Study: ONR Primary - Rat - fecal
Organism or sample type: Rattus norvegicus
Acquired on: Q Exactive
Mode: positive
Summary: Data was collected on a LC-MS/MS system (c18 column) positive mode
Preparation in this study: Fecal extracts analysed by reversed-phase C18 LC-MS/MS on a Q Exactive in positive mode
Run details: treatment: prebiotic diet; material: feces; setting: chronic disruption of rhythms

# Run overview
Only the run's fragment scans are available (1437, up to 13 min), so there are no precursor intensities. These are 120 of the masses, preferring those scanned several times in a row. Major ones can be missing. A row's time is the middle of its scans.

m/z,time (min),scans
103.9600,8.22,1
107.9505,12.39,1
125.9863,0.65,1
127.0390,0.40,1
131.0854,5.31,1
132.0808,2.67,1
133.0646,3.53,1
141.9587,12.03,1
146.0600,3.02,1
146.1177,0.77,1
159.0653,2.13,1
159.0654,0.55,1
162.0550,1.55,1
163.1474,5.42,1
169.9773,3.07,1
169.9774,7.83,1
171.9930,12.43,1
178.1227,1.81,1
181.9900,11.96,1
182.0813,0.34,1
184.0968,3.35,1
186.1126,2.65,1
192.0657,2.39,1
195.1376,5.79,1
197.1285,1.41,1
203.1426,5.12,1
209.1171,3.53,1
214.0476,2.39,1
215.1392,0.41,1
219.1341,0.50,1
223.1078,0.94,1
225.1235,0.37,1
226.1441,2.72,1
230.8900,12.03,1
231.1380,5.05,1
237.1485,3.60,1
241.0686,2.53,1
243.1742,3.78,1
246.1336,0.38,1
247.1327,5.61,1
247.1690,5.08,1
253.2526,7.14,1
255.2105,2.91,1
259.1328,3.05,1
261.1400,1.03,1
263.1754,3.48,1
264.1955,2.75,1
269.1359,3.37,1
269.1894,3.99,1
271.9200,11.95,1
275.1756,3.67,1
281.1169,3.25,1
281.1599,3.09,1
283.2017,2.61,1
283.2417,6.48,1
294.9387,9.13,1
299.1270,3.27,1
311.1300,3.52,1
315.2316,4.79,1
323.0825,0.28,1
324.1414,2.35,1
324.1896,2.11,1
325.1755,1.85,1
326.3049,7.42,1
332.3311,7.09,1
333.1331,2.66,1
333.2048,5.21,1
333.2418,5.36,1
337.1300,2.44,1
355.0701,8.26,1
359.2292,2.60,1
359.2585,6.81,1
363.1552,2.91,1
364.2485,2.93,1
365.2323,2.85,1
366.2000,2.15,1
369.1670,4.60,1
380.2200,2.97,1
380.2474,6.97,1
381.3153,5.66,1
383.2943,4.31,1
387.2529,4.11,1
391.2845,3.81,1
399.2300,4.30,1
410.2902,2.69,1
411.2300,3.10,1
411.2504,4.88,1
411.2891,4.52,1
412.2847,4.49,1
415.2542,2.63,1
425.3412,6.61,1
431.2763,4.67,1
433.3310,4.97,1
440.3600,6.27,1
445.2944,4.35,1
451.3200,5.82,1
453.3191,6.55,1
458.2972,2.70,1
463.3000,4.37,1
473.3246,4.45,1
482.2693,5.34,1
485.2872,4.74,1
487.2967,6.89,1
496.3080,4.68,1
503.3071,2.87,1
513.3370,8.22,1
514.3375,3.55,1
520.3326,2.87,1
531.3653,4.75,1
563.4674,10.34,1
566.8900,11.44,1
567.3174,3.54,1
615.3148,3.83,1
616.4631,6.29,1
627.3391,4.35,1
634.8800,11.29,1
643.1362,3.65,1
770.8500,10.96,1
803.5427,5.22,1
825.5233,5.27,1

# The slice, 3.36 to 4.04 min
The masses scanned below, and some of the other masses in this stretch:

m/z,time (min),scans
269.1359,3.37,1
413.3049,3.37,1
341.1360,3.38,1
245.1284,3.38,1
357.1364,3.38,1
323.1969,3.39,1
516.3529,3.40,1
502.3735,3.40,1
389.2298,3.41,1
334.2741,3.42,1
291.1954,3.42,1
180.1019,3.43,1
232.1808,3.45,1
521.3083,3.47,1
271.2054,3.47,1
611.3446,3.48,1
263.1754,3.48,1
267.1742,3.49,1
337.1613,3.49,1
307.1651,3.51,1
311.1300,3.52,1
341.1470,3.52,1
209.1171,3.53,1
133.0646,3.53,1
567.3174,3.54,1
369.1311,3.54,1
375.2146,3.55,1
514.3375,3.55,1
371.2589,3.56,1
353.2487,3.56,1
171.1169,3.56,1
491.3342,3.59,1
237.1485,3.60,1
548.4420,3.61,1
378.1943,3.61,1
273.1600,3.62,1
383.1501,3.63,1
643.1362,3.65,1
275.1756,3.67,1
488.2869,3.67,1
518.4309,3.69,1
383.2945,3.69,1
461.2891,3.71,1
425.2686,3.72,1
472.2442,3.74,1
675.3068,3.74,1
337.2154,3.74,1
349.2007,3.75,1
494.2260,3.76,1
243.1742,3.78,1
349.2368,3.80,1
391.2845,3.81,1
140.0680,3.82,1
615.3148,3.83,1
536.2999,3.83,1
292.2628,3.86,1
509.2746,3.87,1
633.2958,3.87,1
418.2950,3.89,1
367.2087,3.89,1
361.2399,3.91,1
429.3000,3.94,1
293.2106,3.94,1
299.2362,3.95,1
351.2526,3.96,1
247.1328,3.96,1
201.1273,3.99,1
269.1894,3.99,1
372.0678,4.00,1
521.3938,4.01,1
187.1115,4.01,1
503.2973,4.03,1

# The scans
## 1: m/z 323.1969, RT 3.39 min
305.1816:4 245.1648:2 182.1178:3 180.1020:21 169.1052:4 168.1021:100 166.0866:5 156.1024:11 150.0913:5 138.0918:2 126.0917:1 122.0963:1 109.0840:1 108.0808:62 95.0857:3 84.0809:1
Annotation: Ion formula probably C17H27N2O4+. Estimated probability 0.64.
Assigned peaks:
  108.0808: C7H10N+
  150.0913: C9H12NO+
  156.1024: C8H14NO2+
  166.0866: C9H12NO2+
  168.1021: C9H14NO2+
  180.1020: C10H14NO2+

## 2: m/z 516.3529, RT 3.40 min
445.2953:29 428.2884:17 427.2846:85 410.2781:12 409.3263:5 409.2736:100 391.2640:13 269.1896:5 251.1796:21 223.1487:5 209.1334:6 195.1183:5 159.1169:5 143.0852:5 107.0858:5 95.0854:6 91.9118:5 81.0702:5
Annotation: Ion C27H50NO8+, likely [M+NH4]+ of C27H46O8; structure open.

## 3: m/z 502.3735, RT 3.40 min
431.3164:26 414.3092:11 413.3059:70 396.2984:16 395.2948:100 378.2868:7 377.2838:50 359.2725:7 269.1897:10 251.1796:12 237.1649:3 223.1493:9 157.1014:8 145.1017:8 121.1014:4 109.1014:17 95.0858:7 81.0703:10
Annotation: Ion C27H52NO7+, likely [M+NH4]+ of C27H48O7; structure open.

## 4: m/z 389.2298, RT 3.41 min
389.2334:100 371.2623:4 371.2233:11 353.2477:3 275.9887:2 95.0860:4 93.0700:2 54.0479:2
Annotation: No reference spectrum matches. Formula: undetermined. Low-mass fragments fit 95.0860 C7H11+, 93.0700 C7H9+.

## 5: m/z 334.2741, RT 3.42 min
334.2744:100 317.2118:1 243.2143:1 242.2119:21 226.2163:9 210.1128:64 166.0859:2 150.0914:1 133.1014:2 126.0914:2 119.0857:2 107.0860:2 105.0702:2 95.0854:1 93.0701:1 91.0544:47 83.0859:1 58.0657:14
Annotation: Ion C21H36NO2+, likely [M]+ of C21H36NO2; structure open. Estimated probability 0.96.
Assigned peaks:
  58.0657: C3H8N+
  91.0544: C7H7+
  226.2163: C14H28NO+
  242.2119: C14H28NO2+ (C7H8 lost)
  334.2744: precursor
Structure candidates for C21H36NO2 [M]+, most likely first:
  22% C[N+](C)(CCCCCCCCCCCC(=O)O)Cc1ccccc1 (in silico)
  78% none of these

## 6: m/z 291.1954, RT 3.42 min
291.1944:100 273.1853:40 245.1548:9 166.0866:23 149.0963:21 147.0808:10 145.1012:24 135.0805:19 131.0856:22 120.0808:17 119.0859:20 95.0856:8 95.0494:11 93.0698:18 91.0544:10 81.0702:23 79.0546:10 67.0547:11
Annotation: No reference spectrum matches. Formula: undetermined. Neutral losses: H2O to 273.1853, C2H6O to 245.1548. Low-mass fragments fit 145.1012 C11H13+, 131.0856 C10H11+, 119.0859 C9H11+, 95.0856 C7H11+, 95.0494 C6H7O+, 93.0698 C7H9+, 91.0544 C7H7+, 81.0702 C6H9+, 79.0546 C6H7+, 67.0547 C5H7+. Often a marker: 91.0544 (benzyl or tropylium); isomers are possible.

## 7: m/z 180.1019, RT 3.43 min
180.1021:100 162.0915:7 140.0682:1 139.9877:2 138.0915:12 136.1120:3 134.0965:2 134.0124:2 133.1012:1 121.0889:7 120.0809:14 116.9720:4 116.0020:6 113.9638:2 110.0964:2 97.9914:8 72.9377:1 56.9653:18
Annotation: Composition C10H14NO2+; not identified further. Estimated probability 0.99.
Assigned peaks:
  110.0964: C7H12N+ (C3H2O2 lost)
  120.0809: C8H10N+ (C2H4O2 lost)
  121.0889: C8H11N+•
  134.0965: C9H12N+ (CH2O2 lost)
  136.1120: C9H14N+ (CO2 lost)
  138.0915: C8H12NO+ (C2H2O lost)
  162.0915: C10H12NO+ (H2O lost)
  180.1021: precursor

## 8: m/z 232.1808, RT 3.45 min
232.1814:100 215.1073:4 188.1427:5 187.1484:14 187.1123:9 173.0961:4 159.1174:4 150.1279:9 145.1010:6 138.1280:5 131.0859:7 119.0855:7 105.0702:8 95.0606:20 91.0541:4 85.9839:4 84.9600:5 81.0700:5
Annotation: Ion formula probably C14H22N3+. Estimated probability 0.88.
Assigned peaks:
  81.0700: C6H9+
  91.0541: C7H7+
  95.0606: C5H7N2+
  105.0702: C8H9+
  119.0855: C9H11+
  131.0859: C10H11+
  138.1280: C9H16N+ (C5H6N2 lost)
  145.1010: C11H13+ (C3H9N3 lost)
  150.1279: C10H16N+ (C4H6N2 lost)
  159.1174: C12H15+ (C2H7N3 lost)
  188.1427: C13H18N+ (CH4N2 lost)
  232.1814: precursor

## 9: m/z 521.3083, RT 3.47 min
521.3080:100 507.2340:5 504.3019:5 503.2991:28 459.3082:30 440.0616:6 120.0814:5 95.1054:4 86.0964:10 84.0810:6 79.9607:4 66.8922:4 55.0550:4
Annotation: Appears at about the same time as scan 2, and the two masses fit one molecule, C27H46O8, as [M+NH4]+ there and [M+Na]+ here. Without that clue: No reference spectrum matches. Candidate ion formulas, none certain: C24H45N2O10+ 0.32. Neutral losses: H2O to 503.2991. Low-mass fragments fit 120.0814 C8H10N+, 86.0964 C5H12N+, 84.0810 C5H10N+, 55.0550 C4H7+. Often a marker: 120.0814 (phenylalanine immonium), 86.0964 (leucine or isoleucine immonium), 84.0810 (lysine or pipecolate immonium); isomers are possible.

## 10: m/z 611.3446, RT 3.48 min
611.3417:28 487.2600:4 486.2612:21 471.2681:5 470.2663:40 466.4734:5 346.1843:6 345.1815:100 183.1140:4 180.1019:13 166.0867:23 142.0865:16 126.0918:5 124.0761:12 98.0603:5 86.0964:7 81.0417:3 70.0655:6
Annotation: Ion C33H47N4O7+, likely [M+H]+ of C33H46N4O7; structure open. Estimated probability 0.87.
Assigned peaks:
  70.0655: C4H8N+
  86.0964: C5H12N+
  98.0603: C5H8NO+
  124.0761: C7H10NO+
  126.0918: C7H12NO+
  142.0865: C7H12NO2+
  166.0867: C9H12NO2+
  180.1019: C10H14NO2+
  345.1815: C19H25N2O4+
  470.2663: C26H36N3O5+
  486.2612: C26H36N3O6+
  611.3417: precursor
Structure candidates for C33H46N4O7 [M+H]+, most likely first:
  9% CCC1C(C=C2NC(Cc3[nH]c(CC4NC(=O)C(C(C)O)=C4C)c(C)c3CCC(=O)O)=C(CCC(=O)O)C2C)NC(=O)C1C
  7% CCC1C(CC2=NC(Cc3[nH]c(CC4NC(=O)C(CCO)=C4C)c(C)c3CCC(=O)O)C(CCC(=O)O)=C2C)NC(=O)C1C (in silico)
  4% CCC1=C(C)C(Cc2[nH]c(Cc3[nH]c(CC4NC(=O)C(C)C4CCO)c(C)c3CCC(=O)O)c(CCC(=O)O)c2C)NC1=O (in silico)
  80% none of these

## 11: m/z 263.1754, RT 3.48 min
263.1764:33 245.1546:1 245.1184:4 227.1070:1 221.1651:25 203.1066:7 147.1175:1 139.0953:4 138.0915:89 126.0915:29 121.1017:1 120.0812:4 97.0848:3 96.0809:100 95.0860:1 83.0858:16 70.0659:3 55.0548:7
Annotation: Ion formula probably C15H23N2O2+. Estimated probability 0.58.
Assigned peaks:
  55.0548: C4H7+
  83.0858: C6H11+
  96.0809: C6H10N+
  126.0915: C7H12NO+
  138.0915: C8H12NO+
  203.1066: C13H15O2+ (C2H8N2 lost)
  221.1651: C13H21N2O+ (C2H2O lost)
  263.1764: precursor

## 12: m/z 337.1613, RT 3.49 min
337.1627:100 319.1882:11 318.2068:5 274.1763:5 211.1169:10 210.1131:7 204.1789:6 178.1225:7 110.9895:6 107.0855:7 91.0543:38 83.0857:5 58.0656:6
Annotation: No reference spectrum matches. Candidate ion formulas, none certain: C13H25N2O8+ 0.15. Low-mass fragments fit 107.0855 C8H11+, 91.0543 C7H7+, 83.0857 C6H11+, 58.0656 C3H8N+. Often a marker: 91.0543 (benzyl or tropylium); isomers are possible.

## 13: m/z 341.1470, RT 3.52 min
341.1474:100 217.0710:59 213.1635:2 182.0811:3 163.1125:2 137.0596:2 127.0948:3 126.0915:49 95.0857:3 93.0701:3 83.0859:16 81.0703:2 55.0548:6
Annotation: Ion formula probably C17H22N2NaO4+. This scan alone may not settle the call. Estimated probability 0.78.
Assigned peaks:
  55.0548: C4H7+
  83.0859: C6H11+
  93.0701: C7H9+
  95.0857: C7H11+
  126.0915: C7H12NO+
  163.1125: C11H15O+
  182.0811: C9H12NO3+
  213.1635: C16H21+
  217.0710: C10H12NNaO3+•
  341.1474: precursor

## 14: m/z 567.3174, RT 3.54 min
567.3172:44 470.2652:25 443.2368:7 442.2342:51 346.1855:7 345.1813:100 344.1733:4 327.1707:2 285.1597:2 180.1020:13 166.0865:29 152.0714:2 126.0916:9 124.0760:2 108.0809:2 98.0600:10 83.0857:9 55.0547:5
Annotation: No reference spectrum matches. Formula: undetermined. Low-mass fragments fit 126.0916 C7H12NO+, 83.0857 C6H11+, 55.0547 C4H7+.

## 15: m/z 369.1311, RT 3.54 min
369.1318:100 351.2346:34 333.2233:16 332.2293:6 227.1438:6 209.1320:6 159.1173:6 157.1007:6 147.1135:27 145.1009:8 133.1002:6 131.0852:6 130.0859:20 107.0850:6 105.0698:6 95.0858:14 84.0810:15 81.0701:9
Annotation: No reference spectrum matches. Formula: undetermined. Low-mass fragments fit 159.1173 C12H15+, 157.1007 C12H13+, 145.1009 C11H13+, 131.0852 C10H11+, 107.0850 C8H11+, 105.0698 C8H9+, 95.0858 C7H11+, 84.0810 C5H10N+, 81.0701 C6H9+. Often a marker: 84.0810 (lysine or pipecolate immonium); isomers are possible.

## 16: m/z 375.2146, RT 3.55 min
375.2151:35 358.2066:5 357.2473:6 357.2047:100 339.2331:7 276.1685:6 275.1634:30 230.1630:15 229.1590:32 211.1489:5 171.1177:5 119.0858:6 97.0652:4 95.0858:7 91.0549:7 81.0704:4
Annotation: Ion C20H32NaO5+, likely [M+Na]+ of C20H32O5; structure open. Estimated probability 0.89.
Assigned peaks:
  81.0704: C6H9+
  91.0549: C7H7+
  95.0858: C7H11+
  97.0652: C6H9O+
  119.0858: C9H11+
  171.1177: C13H15+
  229.1590: C16H21O+
  357.2047: C20H30NaO4+ (H2O lost)
  375.2151: precursor
Structure candidates for C20H32O5 [M+Na]+, most likely first:
  26% PGI2, CCCCCC(O)C=CC1C(O)CC2OC(=CCCCC(=O)O)CC21
  6% Cystodienoic acid, CC(=CC(=O)O)CCC1C(C(C)(C)O)CCC1(C)CC=C(C)C(=O)O
  5% Prostaglandin E2, CCCCCC(O)C=CC1C(O)CC(=O)C1CC=CCCCC(=O)O
  63% none of these

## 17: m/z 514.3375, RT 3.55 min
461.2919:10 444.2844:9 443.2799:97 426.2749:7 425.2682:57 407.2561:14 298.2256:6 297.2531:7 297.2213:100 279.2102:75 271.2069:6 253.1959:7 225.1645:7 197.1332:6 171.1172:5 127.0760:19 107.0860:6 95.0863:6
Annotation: Ion C27H48NO8+, likely [M+NH4]+ of C27H44O8; structure open. Estimated probability 0.76.
Assigned peaks:
  95.0863: C7H11+
  107.0860: C8H11+
  127.0760: C7H11O2+
  171.1172: C13H15+
  197.1332: C15H17+
  225.1645: C17H21+
  253.1959: C19H25+
  271.2069: C19H27O+
  279.2102: C21H27+
  425.2682: C27H37O4+
  443.2799: C27H39O5+
  461.2919: C27H41O6+ (2 H2O + NH3 lost)

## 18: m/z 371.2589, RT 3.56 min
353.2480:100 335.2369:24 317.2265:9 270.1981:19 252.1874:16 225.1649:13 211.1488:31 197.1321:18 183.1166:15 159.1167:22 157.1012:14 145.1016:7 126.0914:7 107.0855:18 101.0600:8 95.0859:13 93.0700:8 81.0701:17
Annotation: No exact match. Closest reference: cholic acid, CC(CCC(=O)O)C1CCC2C3C(O)CC4CC(O)CCC4(C)C3CC(O)C12C ([M+H-2H2O]+ 373.2737), shifted by -2.0157 (-H2). That gives C24H35O3+. Treat the relationship as a lead only.
Assigned peaks:
  81.0701: C6H9+
  93.0700: C7H9+
  95.0859: C7H11+
  101.0600: C5H9O2+
  107.0855: C8H11+
  145.1016: C11H13+
  157.1012: C12H13+
  159.1167: C12H15+
  183.1166: C14H15+
  197.1321: C15H17+
  211.1488: C16H19+
  225.1649: C17H21+
  252.1874: C19H24+•
  317.2265: C24H29+ (3 H2O lost)
  335.2369: C24H31O+ (2 H2O lost)
  353.2480: C24H33O2+ (H2O lost)

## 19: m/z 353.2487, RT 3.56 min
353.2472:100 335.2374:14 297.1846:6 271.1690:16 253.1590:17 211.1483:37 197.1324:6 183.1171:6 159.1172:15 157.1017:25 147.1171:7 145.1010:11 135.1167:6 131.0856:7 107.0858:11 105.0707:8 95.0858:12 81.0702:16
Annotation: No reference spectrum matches. Formula: undetermined. Neutral losses: H2O to 335.2374. Low-mass fragments fit 159.1172 C12H15+, 157.1017 C12H13+, 147.1171 C11H15+, 145.1010 C11H13+, 135.1167 C10H15+, 131.0856 C10H11+, 107.0858 C8H11+, 105.0707 C8H9+, 95.0858 C7H11+, 81.0702 C6H9+.

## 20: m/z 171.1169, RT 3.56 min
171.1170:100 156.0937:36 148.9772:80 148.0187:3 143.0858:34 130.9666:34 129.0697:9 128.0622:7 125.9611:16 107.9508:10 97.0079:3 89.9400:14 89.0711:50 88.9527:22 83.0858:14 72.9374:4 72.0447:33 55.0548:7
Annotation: Composition C13H15+; not identified further. Possibly formed in the source.

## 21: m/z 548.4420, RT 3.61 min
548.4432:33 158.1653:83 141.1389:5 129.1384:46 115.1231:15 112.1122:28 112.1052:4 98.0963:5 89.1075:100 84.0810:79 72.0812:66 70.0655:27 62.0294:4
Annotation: Ion formula probably C32H58N3O4+. Estimated probability 0.75.
Assigned peaks:
  70.0655: C4H8N+
  72.0812: C4H10N+
  84.0810: C5H10N+
  89.1075: C4H13N2+
  98.0963: C6H12N+
  112.1122: C7H14N+
  115.1231: C6H15N2+
  129.1384: C7H17N2+
  141.1389: C8H17N2+
  158.1653: C8H20N3+
  548.4432: precursor

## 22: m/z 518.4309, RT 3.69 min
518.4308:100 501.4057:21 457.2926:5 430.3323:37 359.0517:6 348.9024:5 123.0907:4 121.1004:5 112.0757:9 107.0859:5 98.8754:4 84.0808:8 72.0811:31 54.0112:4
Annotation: Composition C31H56N3O3+; not identified further. Estimated probability 1.00.
Assigned peaks:
  72.0811: C4H10N+
  84.0808: C5H10N+
  107.0859: C8H11+
  112.0757: C6H10NO+
  121.1004: C9H13+
  430.3323: C27H44NO3+ (C4H12N2 lost)
  501.4057: C31H53N2O3+ (NH3 lost)
  518.4308: precursor

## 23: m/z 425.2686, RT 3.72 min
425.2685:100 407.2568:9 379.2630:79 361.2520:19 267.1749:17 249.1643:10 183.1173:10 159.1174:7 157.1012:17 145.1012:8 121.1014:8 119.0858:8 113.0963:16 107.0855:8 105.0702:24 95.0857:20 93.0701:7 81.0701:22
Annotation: Composition C27H37O4+; not identified further. Estimated probability 0.99.
Assigned peaks:
  81.0701: C6H9+
  93.0701: C7H9+
  95.0857: C7H11+
  105.0702: C8H9+
  107.0855: C8H11+
  113.0963: C7H13O+
  119.0858: C9H11+
  121.1014: C9H13+
  145.1012: C11H13+
  157.1012: C12H13+
  159.1174: C12H15+
  183.1173: C14H15+
  249.1643: C19H21+
  267.1749: C19H23O+
  361.2520: C26H33O+ (CH2O2 + H2O lost)
  379.2630: C26H35O2+ (CH2O2 lost)
  407.2568: C27H35O3+ (H2O lost)
  425.2685: precursor

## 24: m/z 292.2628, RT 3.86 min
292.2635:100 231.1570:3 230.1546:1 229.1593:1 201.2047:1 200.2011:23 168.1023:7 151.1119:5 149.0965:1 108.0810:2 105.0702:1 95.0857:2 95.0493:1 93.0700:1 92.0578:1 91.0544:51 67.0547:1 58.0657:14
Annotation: Ion C19H34NO+, likely [M]+ of C19H34NO; structure open. Estimated probability 0.94.
Assigned peaks:
  58.0657: C3H8N+
  91.0544: C7H7+
  95.0857: C7H11+
  151.1119: C10H15O+
  200.2011: C12H26NO+ (C7H8 lost)
  292.2635: precursor
Structure candidates for C19H34NO [M]+, most likely first:
  22% C[N+](C)(CCCCCCCCCCO)Cc1ccccc1 (in silico)
  78% none of these

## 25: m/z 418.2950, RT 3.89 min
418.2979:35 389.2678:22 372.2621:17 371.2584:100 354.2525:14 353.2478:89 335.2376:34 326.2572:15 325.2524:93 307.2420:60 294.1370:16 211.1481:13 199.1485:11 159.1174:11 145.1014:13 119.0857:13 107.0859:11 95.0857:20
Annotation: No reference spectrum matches. Candidate ion formulas, none certain: C25H40NO4+ 0.77. If C25H40NO4+: fragments: 389.2678 C24H37O4+, 371.2584 C24H35O3+, 353.2478 C24H33O2+, 335.2376 C24H31O+, 325.2524 C23H33O+, 307.2420 C23H31+, 211.1481 C16H19+, 199.1485 C15H19+, 159.1174 C12H15+, 145.1014 C11H13+, 119.0857 C9H11+, 107.0859 C8H11+, 95.0857 C7H11+.

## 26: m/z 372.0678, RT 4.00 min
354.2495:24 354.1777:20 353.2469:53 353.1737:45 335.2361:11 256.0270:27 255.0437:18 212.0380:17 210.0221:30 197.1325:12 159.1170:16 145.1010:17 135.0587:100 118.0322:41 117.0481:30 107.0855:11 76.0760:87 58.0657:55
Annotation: Ion C14H18N3O5S2+, likely [M+H]+ of C14H17N3O5S2; structure open. Estimated probability 0.78.
Assigned peaks:
  58.0657: C3H8N+
  76.0760: C3H10NO+
  107.0855: C8H11+
  117.0481: C4H9N2S+
  118.0322: C4H8NOS+
  135.0587: C4H11N2OS+
  145.1010: C11H13+
  159.1170: C12H15+
  210.0221: C9H8NO3S+
  212.0380: C9H10NO3S+
  255.0437: C10H11N2O4S+
  256.0270: C10H10NO5S+
Structure candidates for C14H17N3O5S2 [M+H]+, most likely first:
  12% CC(O)CNC(=S)NC(=O)C1=C(O)c2ccccc2S(=O)(=O)N1C (in silico)
  88% none of these

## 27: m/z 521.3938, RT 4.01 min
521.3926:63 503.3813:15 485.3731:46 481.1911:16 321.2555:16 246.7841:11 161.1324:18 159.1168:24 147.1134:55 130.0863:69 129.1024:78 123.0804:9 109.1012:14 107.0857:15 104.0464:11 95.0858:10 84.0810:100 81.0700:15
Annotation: Ion C30H53N2O5+, likely [M+H]+ of C30H52N2O5; structure open. Estimated probability 0.94.
Assigned peaks:
  81.0700: C6H9+
  84.0810: C5H10N+
  95.0858: C7H11+
  107.0857: C8H11+
  109.1012: C8H13+
  123.0804: C8H11O+
  129.1024: C6H13N2O+
  130.0863: C6H12NO2+
  147.1134: C6H15N2O2+
  159.1168: C12H15+
  161.1324: C12H17+
  321.2555: C19H33N2O2+
  485.3731: C30H49N2O3+ (2 H2O lost)
  521.3926: precursor

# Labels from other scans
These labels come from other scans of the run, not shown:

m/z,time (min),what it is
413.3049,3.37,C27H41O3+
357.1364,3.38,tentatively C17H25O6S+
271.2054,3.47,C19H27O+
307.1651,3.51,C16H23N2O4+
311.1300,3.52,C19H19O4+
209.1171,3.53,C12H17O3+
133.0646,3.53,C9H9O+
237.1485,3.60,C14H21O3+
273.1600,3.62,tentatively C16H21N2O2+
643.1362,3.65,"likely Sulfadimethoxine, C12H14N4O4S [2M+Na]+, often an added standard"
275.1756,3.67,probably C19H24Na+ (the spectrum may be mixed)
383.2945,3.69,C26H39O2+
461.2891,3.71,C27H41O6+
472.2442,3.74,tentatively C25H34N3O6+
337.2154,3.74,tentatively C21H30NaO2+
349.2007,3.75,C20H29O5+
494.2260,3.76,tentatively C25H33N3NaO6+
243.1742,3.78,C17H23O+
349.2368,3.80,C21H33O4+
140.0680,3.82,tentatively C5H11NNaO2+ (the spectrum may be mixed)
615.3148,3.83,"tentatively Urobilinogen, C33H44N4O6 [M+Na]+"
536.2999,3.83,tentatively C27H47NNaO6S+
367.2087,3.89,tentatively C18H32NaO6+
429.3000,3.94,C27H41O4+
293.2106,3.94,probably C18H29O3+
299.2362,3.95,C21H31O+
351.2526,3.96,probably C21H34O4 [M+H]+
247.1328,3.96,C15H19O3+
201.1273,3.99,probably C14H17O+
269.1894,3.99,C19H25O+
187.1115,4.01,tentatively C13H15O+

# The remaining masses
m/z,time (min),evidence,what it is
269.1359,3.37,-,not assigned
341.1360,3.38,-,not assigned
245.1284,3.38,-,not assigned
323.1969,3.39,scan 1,tentatively C17H27N2O4+
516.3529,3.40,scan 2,probably C27H46O8 [M+NH4]+
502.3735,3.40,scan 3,probably C27H48O7 [M+NH4]+
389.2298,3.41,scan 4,not assigned
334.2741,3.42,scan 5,probably C21H36NO2 [M]+
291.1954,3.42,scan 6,not assigned
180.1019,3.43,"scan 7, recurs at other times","C10H14NO2+ (perhaps background, or a peak's tail)"
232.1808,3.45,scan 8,tentatively C14H22N3+
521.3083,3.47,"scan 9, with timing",probably [M+Na]+ of the molecule that gives 516.3529 (C27H46O8)
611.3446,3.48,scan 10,probably C33H46N4O7 [M+H]+
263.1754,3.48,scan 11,tentatively C15H23N2O2+
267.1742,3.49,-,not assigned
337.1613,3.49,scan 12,not assigned
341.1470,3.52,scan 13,tentatively C17H22N2NaO4+
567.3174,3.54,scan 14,not assigned
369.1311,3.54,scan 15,not assigned
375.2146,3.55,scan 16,probably C20H32O5 [M+Na]+
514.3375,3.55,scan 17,probably C27H44O8 [M+NH4]+
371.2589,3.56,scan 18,C24H35O3+
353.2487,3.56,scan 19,not assigned
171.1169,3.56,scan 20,probably C13H15+
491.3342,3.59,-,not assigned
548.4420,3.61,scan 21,tentatively C32H58N3O4+
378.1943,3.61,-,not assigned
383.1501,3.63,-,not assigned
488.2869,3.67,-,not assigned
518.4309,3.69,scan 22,C31H56N3O3+
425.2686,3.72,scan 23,C27H37O4+
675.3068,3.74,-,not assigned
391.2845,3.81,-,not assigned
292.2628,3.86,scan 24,probably C19H34NO [M]+
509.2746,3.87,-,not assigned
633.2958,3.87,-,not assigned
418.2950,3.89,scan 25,not assigned
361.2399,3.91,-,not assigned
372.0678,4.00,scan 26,probably C14H17N3O5S2 [M+H]+
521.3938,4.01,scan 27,probably C30H52N2O5 [M+H]+
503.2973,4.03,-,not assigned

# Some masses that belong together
- At 3.40 min, 2 masses probably come from one molecule, C27H46O8: 516.3529 [M+NH4]+ and 521.3083 [M+Na]+.